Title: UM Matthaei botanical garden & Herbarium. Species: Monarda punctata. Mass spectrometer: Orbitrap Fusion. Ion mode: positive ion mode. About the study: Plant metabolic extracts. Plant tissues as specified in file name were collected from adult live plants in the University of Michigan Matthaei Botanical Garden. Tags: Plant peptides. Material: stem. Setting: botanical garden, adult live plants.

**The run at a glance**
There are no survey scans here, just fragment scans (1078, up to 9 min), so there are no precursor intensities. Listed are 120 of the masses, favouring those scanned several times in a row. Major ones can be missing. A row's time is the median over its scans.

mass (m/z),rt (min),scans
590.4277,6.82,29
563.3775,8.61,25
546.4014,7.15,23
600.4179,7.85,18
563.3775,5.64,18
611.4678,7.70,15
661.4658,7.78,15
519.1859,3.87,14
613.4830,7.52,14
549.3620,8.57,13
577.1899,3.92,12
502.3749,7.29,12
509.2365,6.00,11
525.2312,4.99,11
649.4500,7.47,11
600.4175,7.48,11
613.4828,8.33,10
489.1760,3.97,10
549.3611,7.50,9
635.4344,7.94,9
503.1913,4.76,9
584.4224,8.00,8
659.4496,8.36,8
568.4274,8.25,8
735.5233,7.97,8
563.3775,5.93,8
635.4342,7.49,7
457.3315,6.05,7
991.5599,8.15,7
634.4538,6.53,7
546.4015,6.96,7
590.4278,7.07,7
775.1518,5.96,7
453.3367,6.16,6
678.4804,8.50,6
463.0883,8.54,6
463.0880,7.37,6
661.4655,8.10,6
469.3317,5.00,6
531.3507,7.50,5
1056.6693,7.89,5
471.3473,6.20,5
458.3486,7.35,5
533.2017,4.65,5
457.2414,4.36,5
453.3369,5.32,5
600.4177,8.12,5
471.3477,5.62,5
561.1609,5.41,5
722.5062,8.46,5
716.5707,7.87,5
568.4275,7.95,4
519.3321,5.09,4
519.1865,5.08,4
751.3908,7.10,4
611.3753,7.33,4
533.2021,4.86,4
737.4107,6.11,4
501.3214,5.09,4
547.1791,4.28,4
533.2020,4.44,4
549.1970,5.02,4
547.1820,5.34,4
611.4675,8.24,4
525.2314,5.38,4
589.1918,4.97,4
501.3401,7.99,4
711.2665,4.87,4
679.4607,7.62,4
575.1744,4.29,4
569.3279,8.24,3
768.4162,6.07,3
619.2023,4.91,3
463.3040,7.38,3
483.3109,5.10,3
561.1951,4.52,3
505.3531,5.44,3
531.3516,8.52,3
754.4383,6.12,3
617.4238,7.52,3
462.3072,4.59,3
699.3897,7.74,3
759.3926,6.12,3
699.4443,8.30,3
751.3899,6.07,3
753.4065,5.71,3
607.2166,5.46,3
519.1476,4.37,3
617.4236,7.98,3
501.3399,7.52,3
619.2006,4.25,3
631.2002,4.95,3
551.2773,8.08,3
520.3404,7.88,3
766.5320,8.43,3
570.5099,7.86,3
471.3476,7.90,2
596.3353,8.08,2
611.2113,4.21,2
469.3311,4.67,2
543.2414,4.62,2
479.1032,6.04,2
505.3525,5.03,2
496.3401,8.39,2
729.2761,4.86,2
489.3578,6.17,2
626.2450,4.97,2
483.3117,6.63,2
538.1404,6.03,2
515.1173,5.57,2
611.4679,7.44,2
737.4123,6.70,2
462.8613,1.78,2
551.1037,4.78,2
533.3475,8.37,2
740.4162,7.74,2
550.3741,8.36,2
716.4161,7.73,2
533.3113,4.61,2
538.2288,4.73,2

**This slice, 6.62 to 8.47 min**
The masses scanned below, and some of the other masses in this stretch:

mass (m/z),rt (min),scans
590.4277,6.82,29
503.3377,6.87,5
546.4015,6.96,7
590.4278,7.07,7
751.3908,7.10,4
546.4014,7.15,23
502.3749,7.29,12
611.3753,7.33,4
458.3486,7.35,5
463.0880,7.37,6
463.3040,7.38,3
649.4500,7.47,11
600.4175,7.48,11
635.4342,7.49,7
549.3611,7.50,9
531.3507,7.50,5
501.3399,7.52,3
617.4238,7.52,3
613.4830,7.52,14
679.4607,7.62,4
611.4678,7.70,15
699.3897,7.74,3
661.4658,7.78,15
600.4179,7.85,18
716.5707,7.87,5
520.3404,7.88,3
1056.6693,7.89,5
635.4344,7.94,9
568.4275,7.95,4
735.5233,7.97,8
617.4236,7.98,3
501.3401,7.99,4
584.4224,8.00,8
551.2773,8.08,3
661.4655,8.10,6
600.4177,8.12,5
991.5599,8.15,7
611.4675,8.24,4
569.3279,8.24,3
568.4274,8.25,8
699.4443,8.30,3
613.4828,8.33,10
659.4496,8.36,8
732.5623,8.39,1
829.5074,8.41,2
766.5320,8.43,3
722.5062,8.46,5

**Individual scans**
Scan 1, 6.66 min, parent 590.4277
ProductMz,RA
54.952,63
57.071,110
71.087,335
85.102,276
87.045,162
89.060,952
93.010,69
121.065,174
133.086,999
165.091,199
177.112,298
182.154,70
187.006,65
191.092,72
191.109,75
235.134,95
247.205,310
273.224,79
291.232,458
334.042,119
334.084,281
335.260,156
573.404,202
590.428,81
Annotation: Tentatively CCCCCCCCCc1ccc(OCCOCCOCCOCCOCCOCCOCCOCCO)cc1 or a related isomer (C31H56O9, [M+NH4]+). Class: Phenol ethers.
Assigned peaks: 590.428: precursor | 291.232: C19H31O2+ | 247.205: C17H27O+ | 191.092: C8H15O5+ | 182.154: C11H20NO+ | 165.091: C10H13O2+ | 121.065: C8H9O+ | 87.045: C4H7O2+ | 85.102: C6H13+ | 71.087: C5H11+ | 57.071: C4H9+
Candidates for C31H56O9 [M+NH4]+, with the chance of each: CCCCCCCCCc1ccc(OCCOCCOCCOCCOCCOCCOCCOCCO)cc1 (0.42) | CCCCCCC(C)(C)c1ccc(OCCOCCOCCOCCOCCOCCOCCOCCO)cc1 (0.07) | CCC(C)CCC(CC)c1ccc(OCCOCCOCCOCCOCCOCCOCCOCCO)cc1 (0.03) | something else (0.48)

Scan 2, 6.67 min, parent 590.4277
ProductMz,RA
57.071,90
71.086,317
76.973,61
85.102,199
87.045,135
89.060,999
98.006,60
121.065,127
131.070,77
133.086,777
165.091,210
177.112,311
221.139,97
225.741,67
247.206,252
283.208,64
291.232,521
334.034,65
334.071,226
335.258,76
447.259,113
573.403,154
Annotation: Tentatively CCCCCCCCCc1ccc(OCCOCCOCCOCCOCCOCCOCCOCCO)cc1 or a related isomer (C31H56O9, [M+NH4]+).
Assigned peaks: 447.259: C22H39O9+ | 291.232: C19H31O2+ | 247.206: C17H27O+ | 165.091: C10H13O2+ | 131.070: C6H11O3+ | 121.065: C8H9O+ | 87.045: C4H7O2+ | 85.102: C6H13+ | 71.086: C5H11+ | 57.071: C4H9+
Candidates for C31H56O9 [M+NH4]+, with the chance of each: CCCCCCCCCc1ccc(OCCOCCOCCOCCOCCOCCOCCOCCO)cc1 (0.42) | CCCCCCC(C)(C)c1ccc(OCCOCCOCCOCCOCCOCCOCCOCCO)cc1 (0.07) | CCC(C)CCC(CC)c1ccc(OCCOCCOCCOCCOCCOCCOCCOCCO)cc1 (0.03) | something else (0.48)

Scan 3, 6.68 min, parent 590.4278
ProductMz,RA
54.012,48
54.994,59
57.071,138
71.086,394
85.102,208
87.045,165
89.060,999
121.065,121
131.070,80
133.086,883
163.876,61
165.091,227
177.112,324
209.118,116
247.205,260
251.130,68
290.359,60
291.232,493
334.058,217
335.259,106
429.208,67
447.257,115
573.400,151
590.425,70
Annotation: Tentatively CCCCCCCCCc1ccc(OCCOCCOCCOCCOCCOCCOCCOCCO)cc1 or a related isomer (C31H56O9, [M+NH4]+). Class: Phenol ethers.
Assigned peaks: 590.425: precursor | 573.400: C31H57O9+ | 291.232: C19H31O2+ | 247.205: C17H27O+ | 209.118: C12H17O3+ | 165.091: C10H13O2+ | 131.070: C6H11O3+ | 121.065: C8H9O+ | 87.045: C4H7O2+ | 85.102: C6H13+ | 71.086: C5H11+ | 57.071: C4H9+
Candidates for C31H56O9 [M+NH4]+, with the chance of each: CCCCCCCCCc1ccc(OCCOCCOCCOCCOCCOCCOCCOCCO)cc1 (0.42) | CCCCCCC(C)(C)c1ccc(OCCOCCOCCOCCOCCOCCOCCOCCO)cc1 (0.07) | CCC(C)CCC(CC)c1ccc(OCCOCCOCCOCCOCCOCCOCCOCCO)cc1 (0.03) | something else (0.48)

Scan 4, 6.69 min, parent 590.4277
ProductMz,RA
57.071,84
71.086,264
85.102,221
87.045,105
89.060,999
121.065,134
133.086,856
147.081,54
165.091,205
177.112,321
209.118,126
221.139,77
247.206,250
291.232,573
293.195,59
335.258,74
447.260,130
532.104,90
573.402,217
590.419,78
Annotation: Tentatively CCCCCCCCCc1ccc(OCCOCCOCCOCCOCCOCCOCCOCCO)cc1 or a related isomer (C31H56O9, [M+NH4]+).
Assigned peaks: 573.402: C31H57O9+ | 447.260: C22H39O9+ | 293.195: C14H29O6+ | 291.232: C19H31O2+ | 247.206: C17H27O+ | 209.118: C12H17O3+ | 165.091: C10H13O2+ | 147.081: C10H11O+ | 121.065: C8H9O+ | 87.045: C4H7O2+ | 85.102: C6H13+ | 71.086: C5H11+ | 57.071: C4H9+
Candidates for C31H56O9 [M+NH4]+, with the chance of each: CCCCCCCCCc1ccc(OCCOCCOCCOCCOCCOCCOCCOCCO)cc1 (0.30) | CCCCCCC(C)(C)c1ccc(OCCOCCOCCOCCOCCOCCOCCOCCO)cc1 (0.20) | something else (0.50)

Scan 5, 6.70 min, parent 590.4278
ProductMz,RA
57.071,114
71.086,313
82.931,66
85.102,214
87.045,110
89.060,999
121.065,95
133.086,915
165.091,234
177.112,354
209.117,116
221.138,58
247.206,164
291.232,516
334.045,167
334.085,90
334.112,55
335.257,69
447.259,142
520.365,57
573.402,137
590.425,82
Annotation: Tentatively CCCCCCCCCc1ccc(OCCOCCOCCOCCOCCOCCOCCOCCO)cc1 or a related isomer (C31H56O9, [M+NH4]+).
Assigned peaks: 590.425: precursor | 573.402: C31H57O9+ | 520.365: C30H50NO6+ | 447.259: C22H39O9+ | 291.232: C19H31O2+ | 247.206: C17H27O+ | 209.117: C12H17O3+ | 165.091: C10H13O2+ | 121.065: C8H9O+ | 87.045: C4H7O2+ | 85.102: C6H13+ | 71.086: C5H11+ | 57.071: C4H9+
Candidates for C31H56O9 [M+NH4]+, with the chance of each: CCCCCCCCCc1ccc(OCCOCCOCCOCCOCCOCCOCCOCCO)cc1 (0.42) | CCCCCCC(C)(C)c1ccc(OCCOCCOCCOCCOCCOCCOCCOCCO)cc1 (0.07) | CCC(C)CCC(CC)c1ccc(OCCOCCOCCOCCOCCOCCOCCOCCO)cc1 (0.03) | something else (0.48)

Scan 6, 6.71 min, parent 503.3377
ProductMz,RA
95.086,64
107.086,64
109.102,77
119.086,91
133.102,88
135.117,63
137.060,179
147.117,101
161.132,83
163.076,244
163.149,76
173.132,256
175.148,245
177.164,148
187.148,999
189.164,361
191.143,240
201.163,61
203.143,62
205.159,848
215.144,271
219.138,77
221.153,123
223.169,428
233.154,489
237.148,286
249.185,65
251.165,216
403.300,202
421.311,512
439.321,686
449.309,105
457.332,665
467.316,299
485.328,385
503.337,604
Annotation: Composition C30H47O6+; not identified further.
Assigned peaks: 503.337: precursor | 485.328: C30H45O5+ | 467.316: C30H43O4+ | 457.332: C29H45O4+ | 439.321: C29H43O3+ | 421.311: C29H41O2+ | 403.300: C29H39O+ | 251.165: C15H23O3+ | 249.185: C16H25O2+ | 237.148: C14H21O3+ | 233.154: C15H21O2+ | 223.169: C14H23O2+ | 221.153: C14H21O2+ | 219.138: C14H19O2+ | 215.144: C15H19O+ | 205.159: C14H21O+ | 203.143: C14H19O+ | 201.163: C15H21+ | 191.143: C13H19O+ | 189.164: C14H21+ | 187.148: C14H19+ | 177.164: C13H21+ | 175.148: C13H19+ | 173.132: C13H17+ | 163.149: C12H19+ | 163.076: C10H11O2+ | 161.132: C12H17+ | 147.117: C11H15+ | 137.060: C8H9O2+ | 135.117: C10H15+ | 133.102: C10H13+ | 119.086: C9H11+ | 109.102: C8H13+ | 107.086: C8H11+ | 95.086: C7H11+

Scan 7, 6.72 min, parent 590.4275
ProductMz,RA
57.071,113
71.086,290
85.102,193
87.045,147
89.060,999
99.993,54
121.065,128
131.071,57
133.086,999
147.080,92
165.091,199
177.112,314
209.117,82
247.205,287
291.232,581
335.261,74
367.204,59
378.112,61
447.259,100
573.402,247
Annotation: Tentatively CCCCCCCCCc1ccc(OCCOCCOCCOCCOCCOCCOCCOCCO)cc1 or a related isomer (C31H56O9, [M+NH4]+). Class: Phenol ethers.
Assigned peaks: 573.402: C31H57O9+ | 447.259: C22H39O9+ | 291.232: C19H31O2+ | 247.205: C17H27O+ | 209.117: C12H17O3+ | 165.091: C10H13O2+ | 147.080: C10H11O+ | 131.071: C6H11O3+ | 121.065: C8H9O+ | 87.045: C4H7O2+ | 85.102: C6H13+ | 71.086: C5H11+ | 57.071: C4H9+
Candidates for C31H56O9 [M+NH4]+, with the chance of each: CCCCCCCCCc1ccc(OCCOCCOCCOCCOCCOCCOCCOCCO)cc1 (0.30) | CCCCCCC(C)(C)c1ccc(OCCOCCOCCOCCOCCOCCOCCOCCO)cc1 (0.20) | something else (0.50)

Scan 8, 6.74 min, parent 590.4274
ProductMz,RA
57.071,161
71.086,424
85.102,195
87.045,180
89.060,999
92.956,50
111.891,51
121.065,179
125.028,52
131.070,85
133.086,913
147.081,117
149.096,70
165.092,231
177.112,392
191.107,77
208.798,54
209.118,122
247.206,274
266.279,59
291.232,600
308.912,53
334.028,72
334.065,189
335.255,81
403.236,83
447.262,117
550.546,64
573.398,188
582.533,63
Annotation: Tentatively CCCCCCCCCc1ccc(OCCOCCOCCOCCOCCOCCOCCOCCO)cc1 or a related isomer (C31H56O9, [M+NH4]+).
Assigned peaks: 291.232: C19H31O2+ | 247.206: C17H27O+ | 209.118: C12H17O3+ | 191.107: C12H15O2+ | 165.092: C10H13O2+ | 149.096: C10H13O+ | 147.081: C10H11O+ | 131.070: C6H11O3+ | 121.065: C8H9O+ | 87.045: C4H7O2+ | 85.102: C6H13+ | 71.086: C5H11+ | 57.071: C4H9+
Candidates for C31H56O9 [M+NH4]+, with the chance of each: CCCCCCCCCc1ccc(OCCOCCOCCOCCOCCOCCOCCOCCO)cc1 (0.30) | CCCCCCC(C)(C)c1ccc(OCCOCCOCCOCCOCCOCCOCCOCCO)cc1 (0.20) | something else (0.50)

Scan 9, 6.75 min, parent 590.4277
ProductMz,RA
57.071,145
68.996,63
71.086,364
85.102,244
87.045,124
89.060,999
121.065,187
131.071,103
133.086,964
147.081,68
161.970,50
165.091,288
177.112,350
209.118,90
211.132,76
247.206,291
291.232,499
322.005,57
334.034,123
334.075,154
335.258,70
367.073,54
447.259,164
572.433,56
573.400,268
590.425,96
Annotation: Tentatively CCCCCCCCCc1ccc(OCCOCCOCCOCCOCCOCCOCCOCCO)cc1 or a related isomer (C31H56O9, [M+NH4]+). Class: Phenol ethers.
Assigned peaks: 590.425: precursor | 573.400: C31H57O9+ | 447.259: C22H39O9+ | 291.232: C19H31O2+ | 247.206: C17H27O+ | 209.118: C12H17O3+ | 165.091: C10H13O2+ | 147.081: C10H11O+ | 131.071: C6H11O3+ | 121.065: C8H9O+ | 87.045: C4H7O2+ | 85.102: C6H13+ | 71.086: C5H11+ | 68.996: C3HO2+ | 57.071: C4H9+
Candidates for C31H56O9 [M+NH4]+, with the chance of each: CCCCCCCCCc1ccc(OCCOCCOCCOCCOCCOCCOCCOCCO)cc1 (0.42) | CCCCCCC(C)(C)c1ccc(OCCOCCOCCOCCOCCOCCOCCOCCO)cc1 (0.07) | CCC(C)CCC(CC)c1ccc(OCCOCCOCCOCCOCCOCCOCCOCCO)cc1 (0.03) | something else (0.48)

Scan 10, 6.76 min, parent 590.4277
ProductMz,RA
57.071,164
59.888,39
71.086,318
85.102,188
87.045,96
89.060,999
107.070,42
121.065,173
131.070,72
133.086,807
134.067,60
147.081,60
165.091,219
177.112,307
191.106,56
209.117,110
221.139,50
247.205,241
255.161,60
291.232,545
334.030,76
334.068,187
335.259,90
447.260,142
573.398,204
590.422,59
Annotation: Tentatively CCCCCCCCCc1ccc(OCCOCCOCCOCCOCCOCCOCCOCCO)cc1 or a related isomer (C31H56O9, [M+NH4]+).
Assigned peaks: 590.422: precursor | 447.260: C22H39O9+ | 291.232: C19H31O2+ | 247.205: C17H27O+ | 209.117: C12H17O3+ | 191.106: C12H15O2+ | 165.091: C10H13O2+ | 147.081: C10H11O+ | 131.070: C6H11O3+ | 121.065: C8H9O+ | 107.070: C4H11O3+ | 87.045: C4H7O2+ | 85.102: C6H13+ | 71.086: C5H11+ | 57.071: C4H9+
Candidates for C31H56O9 [M+NH4]+, with the chance of each: CCCCCCCCCc1ccc(OCCOCCOCCOCCOCCOCCOCCOCCO)cc1 (0.42) | CCCCCCC(C)(C)c1ccc(OCCOCCOCCOCCOCCOCCOCCOCCO)cc1 (0.07) | CCC(C)CCC(CC)c1ccc(OCCOCCOCCOCCOCCOCCOCCOCCO)cc1 (0.03) | something else (0.48)

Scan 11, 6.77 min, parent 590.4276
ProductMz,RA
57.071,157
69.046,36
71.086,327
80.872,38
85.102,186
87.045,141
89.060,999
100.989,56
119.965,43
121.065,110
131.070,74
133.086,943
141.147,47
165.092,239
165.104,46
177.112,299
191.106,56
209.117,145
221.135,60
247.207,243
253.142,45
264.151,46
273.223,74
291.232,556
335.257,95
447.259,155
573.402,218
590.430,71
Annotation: Tentatively CCCCCCCCCc1ccc(OCCOCCOCCOCCOCCOCCOCCOCCO)cc1 or a related isomer (C31H56O9, [M+NH4]+).
Assigned peaks: 590.430: precursor | 573.402: C31H57O9+ | 447.259: C22H39O9+ | 291.232: C19H31O2+ | 273.223: C19H29O+ | 247.207: C17H27O+ | 209.117: C12H17O3+ | 191.106: C12H15O2+ | 165.092: C10H13O2+ | 131.070: C6H11O3+ | 121.065: C8H9O+ | 87.045: C4H7O2+ | 85.102: C6H13+ | 71.086: C5H11+ | 57.071: C4H9+
Candidates for C31H56O9 [M+NH4]+, with the chance of each: CCCCCCCCCc1ccc(OCCOCCOCCOCCOCCOCCOCCOCCO)cc1 (0.42) | CCCCCCC(C)(C)c1ccc(OCCOCCOCCOCCOCCOCCOCCOCCO)cc1 (0.07) | CCC(C)CCC(CC)c1ccc(OCCOCCOCCOCCOCCOCCOCCOCCO)cc1 (0.03) | something else (0.48)

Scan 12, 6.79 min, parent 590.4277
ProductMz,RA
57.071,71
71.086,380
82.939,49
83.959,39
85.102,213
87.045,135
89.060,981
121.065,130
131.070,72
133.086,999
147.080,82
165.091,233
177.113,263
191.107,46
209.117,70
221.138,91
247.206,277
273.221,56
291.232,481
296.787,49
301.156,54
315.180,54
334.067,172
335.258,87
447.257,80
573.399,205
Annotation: Tentatively CCCCCCCCCc1ccc(OCCOCCOCCOCCOCCOCCOCCOCCO)cc1 or a related isomer (C31H56O9, [M+NH4]+).
Assigned peaks: 573.399: C31H57O9+ | 315.180: C16H27O6+ | 291.232: C19H31O2+ | 273.221: C19H29O+ | 247.206: C17H27O+ | 209.117: C12H17O3+ | 191.107: C12H15O2+ | 165.091: C10H13O2+ | 147.080: C10H11O+ | 131.070: C6H11O3+ | 121.065: C8H9O+ | 87.045: C4H7O2+ | 85.102: C6H13+ | 71.086: C5H11+ | 57.071: C4H9+
Candidates for C31H56O9 [M+NH4]+, with the chance of each: CCCCCCCCCc1ccc(OCCOCCOCCOCCOCCOCCOCCOCCO)cc1 (0.30) | CCCCCCC(C)(C)c1ccc(OCCOCCOCCOCCOCCOCCOCCOCCO)cc1 (0.20) | something else (0.50)

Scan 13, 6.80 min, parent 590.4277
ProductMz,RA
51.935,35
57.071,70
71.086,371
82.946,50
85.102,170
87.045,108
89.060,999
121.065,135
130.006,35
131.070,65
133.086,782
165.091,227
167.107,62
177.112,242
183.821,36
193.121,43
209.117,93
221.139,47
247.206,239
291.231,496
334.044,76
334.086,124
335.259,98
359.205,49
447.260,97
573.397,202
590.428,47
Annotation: Tentatively CCCCCCCCCc1ccc(OCCOCCOCCOCCOCCOCCOCCOCCO)cc1 or a related isomer (C31H56O9, [M+NH4]+). Class: Phenol ethers.
Assigned peaks: 590.428: precursor | 447.260: C22H39O9+ | 247.206: C17H27O+ | 209.117: C12H17O3+ | 167.107: C10H15O2+ | 165.091: C10H13O2+ | 131.070: C6H11O3+ | 121.065: C8H9O+ | 87.045: C4H7O2+ | 85.102: C6H13+ | 71.086: C5H11+ | 57.071: C4H9+
Candidates for C31H56O9 [M+NH4]+, with the chance of each: CCCCCCCCCc1ccc(OCCOCCOCCOCCOCCOCCOCCOCCO)cc1 (0.30) | CCCCCCC(C)(C)c1ccc(OCCOCCOCCOCCOCCOCCOCCOCCO)cc1 (0.20) | something else (0.50)

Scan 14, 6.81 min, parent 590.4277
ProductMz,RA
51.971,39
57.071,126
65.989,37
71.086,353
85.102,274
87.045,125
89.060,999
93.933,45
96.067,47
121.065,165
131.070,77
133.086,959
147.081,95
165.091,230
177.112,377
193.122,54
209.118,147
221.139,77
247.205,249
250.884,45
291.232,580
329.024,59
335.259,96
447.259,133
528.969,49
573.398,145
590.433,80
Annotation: Tentatively CCCCCCCCCc1ccc(OCCOCCOCCOCCOCCOCCOCCOCCO)cc1 or a related isomer (C31H56O9, [M+NH4]+). Class: Phenol ethers.
Assigned peaks: 590.433: precursor | 447.259: C22H39O9+ | 291.232: C19H31O2+ | 247.205: C17H27O+ | 209.118: C12H17O3+ | 193.122: C12H17O2+ | 165.091: C10H13O2+ | 147.081: C10H11O+ | 131.070: C6H11O3+ | 121.065: C8H9O+ | 87.045: C4H7O2+ | 85.102: C6H13+ | 71.086: C5H11+ | 57.071: C4H9+
Candidates for C31H56O9 [M+NH4]+, with the chance of each: CCCCCCCCCc1ccc(OCCOCCOCCOCCOCCOCCOCCOCCO)cc1 (0.30) | CCCCCCC(C)(C)c1ccc(OCCOCCOCCOCCOCCOCCOCCOCCO)cc1 (0.20) | something else (0.50)

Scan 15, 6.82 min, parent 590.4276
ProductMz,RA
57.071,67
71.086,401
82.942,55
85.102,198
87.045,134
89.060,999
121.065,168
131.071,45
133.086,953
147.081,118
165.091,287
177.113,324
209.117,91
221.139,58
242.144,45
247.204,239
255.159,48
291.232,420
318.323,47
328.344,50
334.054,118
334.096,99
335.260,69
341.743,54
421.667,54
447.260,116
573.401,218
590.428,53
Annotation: Tentatively CCCCCCCCCc1ccc(OCCOCCOCCOCCOCCOCCOCCOCCO)cc1 or a related isomer (C31H56O9, [M+NH4]+).
Assigned peaks: 590.428: precursor | 573.401: C31H57O9+ | 447.260: C22H39O9+ | 291.232: C19H31O2+ | 255.159: C14H23O4+ | 209.117: C12H17O3+ | 165.091: C10H13O2+ | 147.081: C10H11O+ | 131.071: C6H11O3+ | 121.065: C8H9O+ | 87.045: C4H7O2+ | 85.102: C6H13+ | 71.086: C5H11+ | 57.071: C4H9+
Candidates for C31H56O9 [M+NH4]+, with the chance of each: CCCCCCCCCc1ccc(OCCOCCOCCOCCOCCOCCOCCOCCO)cc1 (0.42) | CCCCCCC(C)(C)c1ccc(OCCOCCOCCOCCOCCOCCOCCOCCO)cc1 (0.07) | CCC(C)CCC(CC)c1ccc(OCCOCCOCCOCCOCCOCCOCCOCCO)cc1 (0.03) | something else (0.48)

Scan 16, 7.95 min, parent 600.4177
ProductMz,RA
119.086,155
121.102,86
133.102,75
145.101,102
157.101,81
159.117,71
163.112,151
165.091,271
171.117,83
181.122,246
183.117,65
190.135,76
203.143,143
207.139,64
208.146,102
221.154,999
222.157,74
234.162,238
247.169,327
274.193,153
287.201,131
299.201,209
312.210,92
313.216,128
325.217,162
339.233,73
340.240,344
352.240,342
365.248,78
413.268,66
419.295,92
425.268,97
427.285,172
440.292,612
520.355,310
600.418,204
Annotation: Small ions: 171.117 C13H15+, 163.112 C11H15O+, 159.117 C12H15+, 157.101 C12H13+, 145.101 C11H13+, 133.102 C10H13+, 121.102 C9H13+, 119.086 C9H11+. Candidate ion formulas, none certain: C36H59NO4P+ 0.18.

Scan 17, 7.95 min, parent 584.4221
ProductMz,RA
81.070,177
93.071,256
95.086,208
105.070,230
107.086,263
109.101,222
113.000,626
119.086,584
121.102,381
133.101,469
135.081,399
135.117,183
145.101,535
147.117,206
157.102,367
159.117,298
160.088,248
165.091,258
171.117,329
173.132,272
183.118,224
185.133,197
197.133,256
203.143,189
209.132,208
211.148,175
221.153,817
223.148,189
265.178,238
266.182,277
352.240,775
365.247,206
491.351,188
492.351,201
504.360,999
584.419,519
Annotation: Small ions: 173.132 C13H17+, 171.117 C13H15+, 165.091 C10H13O2+, 159.117 C12H15+, 157.102 C12H13+, 147.117 C11H15+, 145.101 C11H13+, 135.117 C10H15+, 135.081 C9H11O+, 133.101 C10H13+, 121.102 C9H13+, 119.086 C9H11+, 109.101 C8H13+, 107.086 C8H11+, 105.070 C8H9+, 81.070 C6H9+. Candidate ion formulas, none certain: C38H54N3O2+ 0.16.

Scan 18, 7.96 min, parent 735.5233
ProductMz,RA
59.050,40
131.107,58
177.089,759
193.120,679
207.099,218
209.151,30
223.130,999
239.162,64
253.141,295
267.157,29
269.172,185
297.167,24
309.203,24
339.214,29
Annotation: Best ion formula, uncertain: C37H76NaO12+. This ion alone may not settle the call.
Assigned peaks: 269.172: C13H26NaO4+ | 239.162: C12H24NaO3+ | 131.107: C7H15O2+ | 59.050: C3H7O+

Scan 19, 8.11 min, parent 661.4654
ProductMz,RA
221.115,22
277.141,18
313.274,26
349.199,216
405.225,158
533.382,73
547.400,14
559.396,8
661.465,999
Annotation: Ion C37H66NaO8+, likely [M+Na]+ of C37H66O8; structure open. Class: Fatty Acyls.
Assigned peaks: 661.465: precursor | 547.400: C33H55O6+ | 533.382: C30H54NaO6+ | 405.225: C21H34NaO6+ | 349.199: C18H30NaO5+ | 313.274: C19H37O3+ | 277.141: C14H22NaO4+ | 221.115: C11H18NaO3+
Candidates for C37H66O8 [M+Na]+, with the chance of each: CCCCCCCCCCCCCCCC(=O)OCC(O)COC(=O)CC=CCC1C(O)CC(O)C1C=CC(O)CCCCC (0.17) | CCCCCC(O)C=CC1C(O)CC(O)C1CC=CCC(=O)OCC(O)COC(=O)CCCCCCCCCCCCC(C)C (0.15) | something else (0.68)

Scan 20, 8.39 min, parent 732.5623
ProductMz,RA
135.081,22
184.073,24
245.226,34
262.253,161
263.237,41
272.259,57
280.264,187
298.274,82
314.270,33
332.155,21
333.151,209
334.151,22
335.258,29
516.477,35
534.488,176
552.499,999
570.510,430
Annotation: A weak lead: HexCer 34:1;O4, C40H77NO10, [M+H]+.
Assigned peaks: 570.510: C34H68NO5+ | 552.499: C34H66NO4+ | 534.488: C34H64NO3+ | 298.274: C18H36NO2+ | 280.264: C18H34NO+ | 272.259: C16H34NO2+ | 263.237: C18H31O+ | 262.253: C18H32N+

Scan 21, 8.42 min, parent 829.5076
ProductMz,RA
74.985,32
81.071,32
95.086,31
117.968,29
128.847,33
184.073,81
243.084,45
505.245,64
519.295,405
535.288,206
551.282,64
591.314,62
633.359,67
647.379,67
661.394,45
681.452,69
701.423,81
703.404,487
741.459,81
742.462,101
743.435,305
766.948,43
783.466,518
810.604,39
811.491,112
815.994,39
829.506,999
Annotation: Best ion formula, uncertain: C45H74NaO12+.
Assigned peaks: 829.506: precursor | 783.466: C43H68NaO11+ | 742.462: C41H67NaO10+• | 741.459: C43H65O10+ | 703.404: C37H60NaO11+ | 701.423: C38H62NaO10+ | 591.314: C30H48NaO10+ | 551.282: C27H44NaO10+ | 535.288: C27H44NaO9+ | 505.245: C27H37O9+ | 243.084: C9H16NaO6+ | 95.086: C7H11+ | 81.071: C6H9+

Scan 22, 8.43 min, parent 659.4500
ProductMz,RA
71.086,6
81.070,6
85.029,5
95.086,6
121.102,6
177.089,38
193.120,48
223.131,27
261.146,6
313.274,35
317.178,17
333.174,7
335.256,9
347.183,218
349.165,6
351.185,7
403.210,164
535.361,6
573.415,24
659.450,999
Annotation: Ion C37H64NaO8+, likely [M+Na]+ of C37H64O8; structure open.
Assigned peaks: 659.450: precursor | 403.210: C21H32NaO6+ | 347.183: C18H28NaO5+ | 335.256: C19H36NaO3+ | 313.274: C19H37O3+ | 223.131: C11H20NaO3+ | 193.120: C10H18NaO2+ | 177.089: C9H14NaO2+

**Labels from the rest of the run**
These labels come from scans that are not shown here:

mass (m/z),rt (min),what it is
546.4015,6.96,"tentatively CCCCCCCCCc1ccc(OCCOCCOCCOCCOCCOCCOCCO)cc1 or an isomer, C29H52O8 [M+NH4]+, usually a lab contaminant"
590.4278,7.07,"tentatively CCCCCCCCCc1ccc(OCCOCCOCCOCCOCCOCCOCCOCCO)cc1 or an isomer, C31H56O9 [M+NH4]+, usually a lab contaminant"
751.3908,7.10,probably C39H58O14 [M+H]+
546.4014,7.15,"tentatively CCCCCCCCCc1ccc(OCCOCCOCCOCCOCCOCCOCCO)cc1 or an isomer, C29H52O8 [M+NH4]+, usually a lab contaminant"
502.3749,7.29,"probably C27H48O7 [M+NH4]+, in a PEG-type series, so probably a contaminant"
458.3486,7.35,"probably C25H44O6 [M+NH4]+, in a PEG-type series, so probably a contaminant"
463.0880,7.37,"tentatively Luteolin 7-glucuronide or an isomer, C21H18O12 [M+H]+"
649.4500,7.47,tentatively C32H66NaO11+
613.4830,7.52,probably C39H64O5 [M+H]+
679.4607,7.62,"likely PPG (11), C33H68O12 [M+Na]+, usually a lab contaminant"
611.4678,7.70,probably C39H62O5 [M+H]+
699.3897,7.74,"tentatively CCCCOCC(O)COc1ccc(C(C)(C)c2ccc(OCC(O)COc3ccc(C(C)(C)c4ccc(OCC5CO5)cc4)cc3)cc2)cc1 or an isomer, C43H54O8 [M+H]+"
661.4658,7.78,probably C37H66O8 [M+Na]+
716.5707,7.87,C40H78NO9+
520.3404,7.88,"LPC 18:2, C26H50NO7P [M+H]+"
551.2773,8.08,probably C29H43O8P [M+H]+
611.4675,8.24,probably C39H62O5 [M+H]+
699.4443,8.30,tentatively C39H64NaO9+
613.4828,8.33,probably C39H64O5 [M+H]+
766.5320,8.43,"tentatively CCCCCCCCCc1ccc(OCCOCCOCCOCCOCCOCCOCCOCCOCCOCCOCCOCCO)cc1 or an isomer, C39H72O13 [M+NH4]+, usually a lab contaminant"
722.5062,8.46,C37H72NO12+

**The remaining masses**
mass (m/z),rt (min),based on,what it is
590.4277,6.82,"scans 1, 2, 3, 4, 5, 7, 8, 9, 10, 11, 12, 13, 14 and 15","tentatively CCCCCCCCCc1ccc(OCCOCCOCCOCCOCCOCCOCCOCCO)cc1 or an isomer, C31H56O9 [M+NH4]+, usually a lab contaminant"
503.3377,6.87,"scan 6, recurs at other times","C30H47O6+ (perhaps background, or a peak's tail)"
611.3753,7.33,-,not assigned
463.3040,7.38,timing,"probably [M+Na]+ of the molecule that gives 458.3486 (C25H44O6), in a PEG-type series, so probably a contaminant"
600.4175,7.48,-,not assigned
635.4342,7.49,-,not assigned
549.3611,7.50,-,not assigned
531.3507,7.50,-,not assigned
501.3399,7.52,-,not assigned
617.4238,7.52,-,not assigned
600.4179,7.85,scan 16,not assigned
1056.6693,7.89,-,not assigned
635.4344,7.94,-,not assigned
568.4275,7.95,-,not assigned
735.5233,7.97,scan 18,tentatively C37H76NaO12+
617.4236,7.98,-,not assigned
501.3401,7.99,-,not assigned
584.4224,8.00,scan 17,not assigned
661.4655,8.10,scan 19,probably C37H66O8 [M+Na]+
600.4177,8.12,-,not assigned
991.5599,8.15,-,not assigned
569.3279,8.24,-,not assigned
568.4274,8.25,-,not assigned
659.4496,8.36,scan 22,probably C37H64O8 [M+Na]+
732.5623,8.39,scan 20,"tentatively HexCer 34:1;O4, C40H77NO10 [M+H]+"
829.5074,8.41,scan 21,tentatively C45H74NaO12+

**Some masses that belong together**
- At 7.35 min, 2 masses probably come from one molecule, C25H44O6, in a PEG-type series, so probably a contaminant: 458.3486 [M+NH4]+ and 463.3040 [M+Na]+.